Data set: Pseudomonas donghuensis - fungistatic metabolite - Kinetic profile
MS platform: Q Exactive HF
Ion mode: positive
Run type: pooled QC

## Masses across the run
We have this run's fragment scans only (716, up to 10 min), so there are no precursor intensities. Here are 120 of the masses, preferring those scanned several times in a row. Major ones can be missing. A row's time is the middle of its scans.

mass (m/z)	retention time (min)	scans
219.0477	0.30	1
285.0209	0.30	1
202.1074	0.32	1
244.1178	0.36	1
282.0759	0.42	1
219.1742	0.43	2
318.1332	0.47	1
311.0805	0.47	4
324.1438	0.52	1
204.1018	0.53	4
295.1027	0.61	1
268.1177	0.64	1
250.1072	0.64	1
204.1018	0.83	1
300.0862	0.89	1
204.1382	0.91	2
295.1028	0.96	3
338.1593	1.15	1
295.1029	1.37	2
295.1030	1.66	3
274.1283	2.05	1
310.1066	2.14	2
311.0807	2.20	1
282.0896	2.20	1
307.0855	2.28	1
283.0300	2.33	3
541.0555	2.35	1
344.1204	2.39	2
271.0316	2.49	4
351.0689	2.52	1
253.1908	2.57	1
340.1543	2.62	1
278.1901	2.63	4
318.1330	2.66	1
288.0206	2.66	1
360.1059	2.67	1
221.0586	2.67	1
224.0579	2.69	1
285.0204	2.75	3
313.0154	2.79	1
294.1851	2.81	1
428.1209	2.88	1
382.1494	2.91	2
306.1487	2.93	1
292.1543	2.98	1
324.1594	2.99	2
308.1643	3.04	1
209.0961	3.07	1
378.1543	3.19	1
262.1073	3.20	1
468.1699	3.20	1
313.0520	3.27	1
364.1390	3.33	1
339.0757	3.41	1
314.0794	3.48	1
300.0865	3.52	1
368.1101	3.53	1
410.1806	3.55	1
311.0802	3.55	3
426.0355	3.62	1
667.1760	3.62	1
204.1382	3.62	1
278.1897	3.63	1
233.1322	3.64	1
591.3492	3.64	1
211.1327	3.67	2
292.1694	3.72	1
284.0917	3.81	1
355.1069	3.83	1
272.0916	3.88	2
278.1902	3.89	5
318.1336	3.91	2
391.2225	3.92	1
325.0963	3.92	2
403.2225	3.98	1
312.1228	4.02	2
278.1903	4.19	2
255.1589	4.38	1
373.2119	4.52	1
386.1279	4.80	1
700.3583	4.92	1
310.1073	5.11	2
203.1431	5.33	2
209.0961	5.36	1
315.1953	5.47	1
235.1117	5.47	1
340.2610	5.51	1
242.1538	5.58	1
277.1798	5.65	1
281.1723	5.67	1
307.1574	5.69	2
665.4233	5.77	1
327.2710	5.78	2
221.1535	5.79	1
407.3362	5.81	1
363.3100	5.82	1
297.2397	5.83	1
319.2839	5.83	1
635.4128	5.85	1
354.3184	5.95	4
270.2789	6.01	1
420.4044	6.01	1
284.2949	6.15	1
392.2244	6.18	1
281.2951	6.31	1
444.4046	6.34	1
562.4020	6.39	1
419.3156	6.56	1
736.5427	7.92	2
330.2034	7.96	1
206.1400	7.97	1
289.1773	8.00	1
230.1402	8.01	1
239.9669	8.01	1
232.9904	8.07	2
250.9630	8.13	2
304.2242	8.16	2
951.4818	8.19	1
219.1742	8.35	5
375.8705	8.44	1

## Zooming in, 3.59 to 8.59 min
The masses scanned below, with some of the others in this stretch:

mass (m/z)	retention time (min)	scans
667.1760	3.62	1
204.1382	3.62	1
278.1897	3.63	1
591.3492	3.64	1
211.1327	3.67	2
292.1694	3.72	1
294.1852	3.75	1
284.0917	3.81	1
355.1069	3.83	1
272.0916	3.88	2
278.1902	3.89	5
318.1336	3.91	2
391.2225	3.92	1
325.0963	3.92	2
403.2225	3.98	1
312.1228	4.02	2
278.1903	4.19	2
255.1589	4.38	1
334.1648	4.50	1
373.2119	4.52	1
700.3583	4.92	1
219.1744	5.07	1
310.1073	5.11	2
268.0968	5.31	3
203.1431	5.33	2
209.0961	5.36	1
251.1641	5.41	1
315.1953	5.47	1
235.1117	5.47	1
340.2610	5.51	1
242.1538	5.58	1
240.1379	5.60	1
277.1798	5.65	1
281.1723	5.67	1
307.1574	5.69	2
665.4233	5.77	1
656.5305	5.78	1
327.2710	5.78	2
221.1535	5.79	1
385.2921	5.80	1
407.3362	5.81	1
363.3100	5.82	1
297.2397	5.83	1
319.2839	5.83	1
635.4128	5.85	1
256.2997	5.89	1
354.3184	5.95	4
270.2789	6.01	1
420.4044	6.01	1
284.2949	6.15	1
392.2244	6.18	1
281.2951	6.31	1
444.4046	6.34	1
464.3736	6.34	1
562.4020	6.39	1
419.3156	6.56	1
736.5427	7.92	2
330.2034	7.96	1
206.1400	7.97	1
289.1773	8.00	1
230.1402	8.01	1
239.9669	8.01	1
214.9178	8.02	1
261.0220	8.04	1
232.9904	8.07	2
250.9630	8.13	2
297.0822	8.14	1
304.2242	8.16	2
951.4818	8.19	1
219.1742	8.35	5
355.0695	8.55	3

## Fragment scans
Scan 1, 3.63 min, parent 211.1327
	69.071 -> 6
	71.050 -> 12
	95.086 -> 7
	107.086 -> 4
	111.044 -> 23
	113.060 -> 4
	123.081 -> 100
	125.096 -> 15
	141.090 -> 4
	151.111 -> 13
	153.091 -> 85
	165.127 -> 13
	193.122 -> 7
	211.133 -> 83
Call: Composition C12H19O3+; not identified further. Confidence 1.00.

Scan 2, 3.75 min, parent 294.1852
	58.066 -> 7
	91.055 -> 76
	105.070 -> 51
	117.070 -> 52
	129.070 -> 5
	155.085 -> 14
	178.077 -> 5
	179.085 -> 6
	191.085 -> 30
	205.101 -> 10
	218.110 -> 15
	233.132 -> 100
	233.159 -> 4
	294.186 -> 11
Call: Peaks explained: 233.132 C18H17+, 191.085 C15H11+, 155.085 C12H11+, 117.070 C9H9+, 105.070 C8H9+, 91.055 C7H7+. Composition C20H24NO+; not identified further. Confidence 1.00.

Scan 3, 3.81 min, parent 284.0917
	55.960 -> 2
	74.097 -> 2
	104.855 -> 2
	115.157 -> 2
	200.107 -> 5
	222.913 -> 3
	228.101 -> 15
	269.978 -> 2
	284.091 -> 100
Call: Ion formula probably C16H14NO4+. Confidence 0.82.

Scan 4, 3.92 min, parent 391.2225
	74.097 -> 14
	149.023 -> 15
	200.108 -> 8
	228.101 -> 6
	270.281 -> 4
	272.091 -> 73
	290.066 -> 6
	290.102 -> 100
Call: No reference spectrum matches. Formula candidates: C21H31N2O5+ 0.27. Small ions: 74.097 C4H12N+.

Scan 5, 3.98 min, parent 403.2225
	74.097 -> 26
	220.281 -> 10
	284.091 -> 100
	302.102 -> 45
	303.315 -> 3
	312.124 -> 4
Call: Assigned ions: 302.102 C16H16NO5+, 74.097 C4H12N+. Ion formula probably C22H31N2O5+. Some main peaks are unassigned, so the spectrum may be mixed.

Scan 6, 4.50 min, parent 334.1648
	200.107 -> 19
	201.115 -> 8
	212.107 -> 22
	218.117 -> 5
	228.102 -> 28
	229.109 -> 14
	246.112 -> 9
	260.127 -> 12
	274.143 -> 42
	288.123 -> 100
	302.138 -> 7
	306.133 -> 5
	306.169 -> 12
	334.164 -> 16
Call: Assigned product ions: 288.123 C16H18NO4+, 274.143 C16H20NO3+, 228.102 C14H14NO2+. C18H24NO5+; most likely C18H23NO5 as [M+H]+. No structure assigned. Confidence 0.85.

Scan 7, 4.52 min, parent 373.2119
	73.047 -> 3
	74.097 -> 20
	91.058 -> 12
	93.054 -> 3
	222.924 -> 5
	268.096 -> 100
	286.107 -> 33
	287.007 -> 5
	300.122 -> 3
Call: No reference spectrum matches. Formula candidates: C21H29N2O4+ 0.17. Small ions: 74.097 C4H12N+.

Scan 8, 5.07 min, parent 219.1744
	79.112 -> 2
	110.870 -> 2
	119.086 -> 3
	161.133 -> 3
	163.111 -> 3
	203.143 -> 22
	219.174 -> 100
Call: C15H23O+; most likely C15H22O as [M+H]+. No structure assigned. Confidence 0.89.
Chance of each structure for C15H22O [M+H]+: 0.31 3,5-Di-tert-butylbenzaldehyde, CC(C)(C)c1cc(C=O)cc(C(C)(C)C)c1 | 0.69 other

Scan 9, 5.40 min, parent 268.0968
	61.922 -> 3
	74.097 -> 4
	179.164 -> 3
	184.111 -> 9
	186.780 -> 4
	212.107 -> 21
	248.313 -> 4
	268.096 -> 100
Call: Ion formula probably C16H14NO3+. Confidence 0.83.

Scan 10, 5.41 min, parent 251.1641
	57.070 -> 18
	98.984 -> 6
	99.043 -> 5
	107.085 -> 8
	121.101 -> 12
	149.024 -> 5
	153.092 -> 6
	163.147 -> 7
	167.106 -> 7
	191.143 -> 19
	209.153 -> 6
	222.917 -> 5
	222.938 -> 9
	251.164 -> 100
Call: C15H23O3+; most likely C15H22O3 as [M+H]+. No structure assigned. Confidence 0.72.

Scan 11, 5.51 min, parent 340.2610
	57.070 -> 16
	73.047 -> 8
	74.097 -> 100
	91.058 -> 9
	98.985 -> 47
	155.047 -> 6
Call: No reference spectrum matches. Formula: undetermined. Small ions: 74.097 C4H12N+, 57.070 C4H9+.

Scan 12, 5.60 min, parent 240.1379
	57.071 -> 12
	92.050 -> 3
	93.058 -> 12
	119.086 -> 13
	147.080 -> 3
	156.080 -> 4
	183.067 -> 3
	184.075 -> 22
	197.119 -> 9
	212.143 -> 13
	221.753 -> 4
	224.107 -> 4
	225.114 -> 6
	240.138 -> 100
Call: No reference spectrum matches. Formula candidates: C16H18NO+ 0.94. The first would be C16H17NO as [M+H]+. Mass differences fit CO to 212.143, C4H8 to 184.075. Small ions: 119.086 C9H11+, 92.050 C6H6N+.

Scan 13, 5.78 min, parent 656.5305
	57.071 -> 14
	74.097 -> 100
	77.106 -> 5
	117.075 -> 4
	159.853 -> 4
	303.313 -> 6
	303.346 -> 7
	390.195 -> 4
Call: Ion formula probably C34H74NO10+. A better scan would help confirm this. Confidence 0.79.

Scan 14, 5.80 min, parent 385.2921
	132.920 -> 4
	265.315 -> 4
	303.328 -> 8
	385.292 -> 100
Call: Composition C20H42NaO5+; not identified further. Another ion of the same compound would help confirm this.

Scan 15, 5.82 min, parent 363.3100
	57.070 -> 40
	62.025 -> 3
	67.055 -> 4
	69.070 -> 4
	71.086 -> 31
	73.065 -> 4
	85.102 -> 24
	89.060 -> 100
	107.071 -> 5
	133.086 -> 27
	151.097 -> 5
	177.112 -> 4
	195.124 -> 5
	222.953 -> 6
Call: Peaks explained: 71.086 C5H11+, 57.070 C4H9+. Level 3: C20H42O5 | [M+H]+ | 3,6,9,12-Tetraoxatetracosan-1-ol or isomer | CCCCCCCCCCCCOCCOCCOCCOCCO Chain isomers are possible.

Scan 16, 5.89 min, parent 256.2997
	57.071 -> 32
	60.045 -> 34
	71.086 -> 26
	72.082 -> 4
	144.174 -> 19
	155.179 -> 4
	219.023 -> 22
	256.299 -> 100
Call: Composition C17H38N+; not identified further. Confidence 1.00.

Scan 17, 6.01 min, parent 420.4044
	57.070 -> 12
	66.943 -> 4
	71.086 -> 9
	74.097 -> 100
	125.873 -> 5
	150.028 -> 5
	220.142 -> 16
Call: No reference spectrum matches. Formula: undetermined. Small ions: 74.097 C4H12N+, 71.086 C5H11+, 57.070 C4H9+.

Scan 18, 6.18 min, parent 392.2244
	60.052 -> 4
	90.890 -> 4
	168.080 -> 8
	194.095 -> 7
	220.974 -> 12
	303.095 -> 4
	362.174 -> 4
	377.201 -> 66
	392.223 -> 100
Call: Likely CN(C)c1ccc(P(c2ccc(N(C)C)cc2)c2ccc(N(C)C)cc2)cc1 (C24H30N3P, [M+H]+). Confidence 0.70.
Chance of each structure for C24H30N3P [M+H]+: 0.70 CN(C)c1ccc(P(c2ccc(N(C)C)cc2)c2ccc(N(C)C)cc2)cc1 | 0.30 other

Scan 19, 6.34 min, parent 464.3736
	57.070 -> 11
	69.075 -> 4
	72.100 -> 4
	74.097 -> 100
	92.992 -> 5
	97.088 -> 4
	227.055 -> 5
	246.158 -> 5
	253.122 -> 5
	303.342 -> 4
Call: Ion formula probably C28H50NO4+. Confidence 0.74.

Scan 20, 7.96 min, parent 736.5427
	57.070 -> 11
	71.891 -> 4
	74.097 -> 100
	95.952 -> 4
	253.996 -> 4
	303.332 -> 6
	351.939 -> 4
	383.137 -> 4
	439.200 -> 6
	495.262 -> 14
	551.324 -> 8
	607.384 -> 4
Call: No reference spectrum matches. Formula: undetermined. Small ions: 74.097 C4H12N+, 57.070 C4H9+.

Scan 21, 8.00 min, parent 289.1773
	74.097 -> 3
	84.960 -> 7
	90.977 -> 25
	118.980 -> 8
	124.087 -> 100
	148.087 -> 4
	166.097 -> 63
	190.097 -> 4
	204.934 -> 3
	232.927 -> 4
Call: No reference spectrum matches. Formula candidates: C14H21N6O+ 0.31. Small ions: 166.097 C8H12N3O+, 124.087 C6H10N3+.

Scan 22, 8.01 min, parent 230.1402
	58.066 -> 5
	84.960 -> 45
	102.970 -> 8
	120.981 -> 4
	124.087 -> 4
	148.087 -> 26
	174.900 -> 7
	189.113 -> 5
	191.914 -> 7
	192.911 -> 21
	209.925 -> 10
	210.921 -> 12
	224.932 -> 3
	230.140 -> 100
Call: Assigned ions: 189.113 C10H13N4+, 148.087 C8H10N3+, 58.066 C3H8N+. Ion formula probably C12H16N5+.

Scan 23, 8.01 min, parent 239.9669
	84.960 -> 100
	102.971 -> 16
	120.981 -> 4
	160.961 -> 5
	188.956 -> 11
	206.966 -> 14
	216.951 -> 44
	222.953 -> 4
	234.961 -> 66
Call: Likely inorganic or metal-containing ion. Confidence 0.80.

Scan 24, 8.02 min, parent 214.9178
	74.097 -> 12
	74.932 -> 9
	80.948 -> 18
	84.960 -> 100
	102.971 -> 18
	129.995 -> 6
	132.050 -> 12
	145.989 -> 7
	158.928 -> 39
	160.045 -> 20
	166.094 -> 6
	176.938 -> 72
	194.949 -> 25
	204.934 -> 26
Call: Likely inorganic or metal-containing ion. Confidence 0.80.

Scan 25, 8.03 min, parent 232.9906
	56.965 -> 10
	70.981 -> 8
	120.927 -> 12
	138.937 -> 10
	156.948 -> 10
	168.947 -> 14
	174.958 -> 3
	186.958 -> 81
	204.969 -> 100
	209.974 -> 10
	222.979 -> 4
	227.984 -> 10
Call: Likely inorganic or metal-containing ion. Confidence 0.80.

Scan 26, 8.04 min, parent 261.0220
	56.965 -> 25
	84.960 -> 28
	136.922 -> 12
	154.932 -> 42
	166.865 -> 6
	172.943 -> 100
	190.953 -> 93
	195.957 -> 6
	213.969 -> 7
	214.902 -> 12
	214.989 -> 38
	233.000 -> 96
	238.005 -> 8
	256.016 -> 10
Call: Likely inorganic or metal-containing ion. Confidence 0.80.

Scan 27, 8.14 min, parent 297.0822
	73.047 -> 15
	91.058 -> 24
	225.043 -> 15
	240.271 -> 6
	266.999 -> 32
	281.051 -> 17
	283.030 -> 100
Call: Probably not a sample metabolite as such: iron adduct ion, FeC10H25O4S+. Confidence 0.68.

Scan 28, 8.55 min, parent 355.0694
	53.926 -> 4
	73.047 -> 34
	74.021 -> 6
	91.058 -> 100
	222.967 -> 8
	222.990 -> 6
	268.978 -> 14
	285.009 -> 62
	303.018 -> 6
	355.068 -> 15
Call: Likely siloxane background ion. Confidence 0.95.

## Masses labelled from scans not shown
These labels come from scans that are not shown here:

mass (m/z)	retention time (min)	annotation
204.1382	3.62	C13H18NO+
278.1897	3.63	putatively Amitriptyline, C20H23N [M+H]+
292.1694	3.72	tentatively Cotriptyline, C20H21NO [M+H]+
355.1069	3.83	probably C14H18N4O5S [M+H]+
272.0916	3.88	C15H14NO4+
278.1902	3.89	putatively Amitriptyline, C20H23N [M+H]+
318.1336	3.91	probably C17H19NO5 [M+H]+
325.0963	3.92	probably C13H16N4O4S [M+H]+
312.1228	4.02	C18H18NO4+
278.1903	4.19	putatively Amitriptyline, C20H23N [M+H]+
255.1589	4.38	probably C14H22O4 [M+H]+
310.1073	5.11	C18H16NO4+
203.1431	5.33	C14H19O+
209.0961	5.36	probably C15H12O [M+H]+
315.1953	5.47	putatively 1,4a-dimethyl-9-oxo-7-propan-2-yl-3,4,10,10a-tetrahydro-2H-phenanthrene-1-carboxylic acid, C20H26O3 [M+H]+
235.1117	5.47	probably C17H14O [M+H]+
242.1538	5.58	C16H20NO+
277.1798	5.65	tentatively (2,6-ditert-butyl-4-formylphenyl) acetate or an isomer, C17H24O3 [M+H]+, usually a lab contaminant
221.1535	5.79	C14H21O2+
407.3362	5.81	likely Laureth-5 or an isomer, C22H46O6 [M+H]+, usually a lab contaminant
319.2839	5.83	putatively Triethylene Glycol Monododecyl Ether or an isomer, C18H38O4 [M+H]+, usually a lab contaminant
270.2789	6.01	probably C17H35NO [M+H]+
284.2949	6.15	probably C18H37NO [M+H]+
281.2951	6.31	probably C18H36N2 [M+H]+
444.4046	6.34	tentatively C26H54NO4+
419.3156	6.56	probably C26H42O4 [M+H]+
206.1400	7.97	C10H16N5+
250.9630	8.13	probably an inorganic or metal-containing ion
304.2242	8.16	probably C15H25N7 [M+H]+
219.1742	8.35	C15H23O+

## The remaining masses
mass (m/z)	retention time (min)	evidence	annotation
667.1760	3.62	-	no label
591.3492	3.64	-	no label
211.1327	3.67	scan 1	C12H19O3+
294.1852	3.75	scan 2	C20H24NO+
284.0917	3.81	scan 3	tentatively C16H14NO4+
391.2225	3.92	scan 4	no label
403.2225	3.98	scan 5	tentatively C22H31N2O5+ (the spectrum may be mixed)
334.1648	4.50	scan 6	probably C18H23NO5 [M+H]+
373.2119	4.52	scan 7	no label
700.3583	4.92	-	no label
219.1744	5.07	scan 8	probably C15H22O [M+H]+
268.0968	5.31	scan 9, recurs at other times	tentatively C16H14NO3+ (perhaps background, or a peak's tail)
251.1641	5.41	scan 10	probably C15H22O3 [M+H]+
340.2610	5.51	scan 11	no label
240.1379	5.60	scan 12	no label
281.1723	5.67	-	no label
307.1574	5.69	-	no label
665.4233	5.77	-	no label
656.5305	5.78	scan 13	tentatively C34H74NO10+
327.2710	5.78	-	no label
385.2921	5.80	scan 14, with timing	probably [M+Na]+ of the molecule that gives 363.3100 (tentatively 3,6,9,12-Tetraoxatetracosan-1-ol or an isomer), usually a lab contaminant
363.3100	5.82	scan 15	tentatively 3,6,9,12-Tetraoxatetracosan-1-ol or an isomer, C20H42O5 [M+H]+, usually a lab contaminant
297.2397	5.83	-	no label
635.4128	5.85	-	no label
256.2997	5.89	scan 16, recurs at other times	C17H38N+ (perhaps background, or a peak's tail)
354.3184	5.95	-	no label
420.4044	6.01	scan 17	no label
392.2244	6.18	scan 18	likely CN(C)c1ccc(P(c2ccc(N(C)C)cc2)c2ccc(N(C)C)cc2)cc1, C24H30N3P [M+H]+
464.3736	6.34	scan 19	tentatively C28H50NO4+
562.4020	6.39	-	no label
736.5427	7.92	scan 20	no label
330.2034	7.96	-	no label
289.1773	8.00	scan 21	no label
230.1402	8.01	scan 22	tentatively C12H16N5+
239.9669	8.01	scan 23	probably an inorganic or metal-containing ion
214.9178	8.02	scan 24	probably an inorganic or metal-containing ion
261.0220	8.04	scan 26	probably an inorganic or metal-containing ion
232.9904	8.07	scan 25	probably an inorganic or metal-containing ion
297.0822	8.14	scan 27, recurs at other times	probably an iron adduct ion (perhaps background, or a peak's tail)
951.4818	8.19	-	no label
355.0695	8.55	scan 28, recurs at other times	probably a siloxane background ion (perhaps background, or a peak's tail)

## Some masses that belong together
- At 5.82 min, 2 masses probably come from one molecule, tentatively 3,6,9,12-Tetraoxatetracosan-1-ol or an isomer (C20H42O5), usually a lab contaminant: 363.3100 [M+H]+ and 385.2921 [M+Na]+.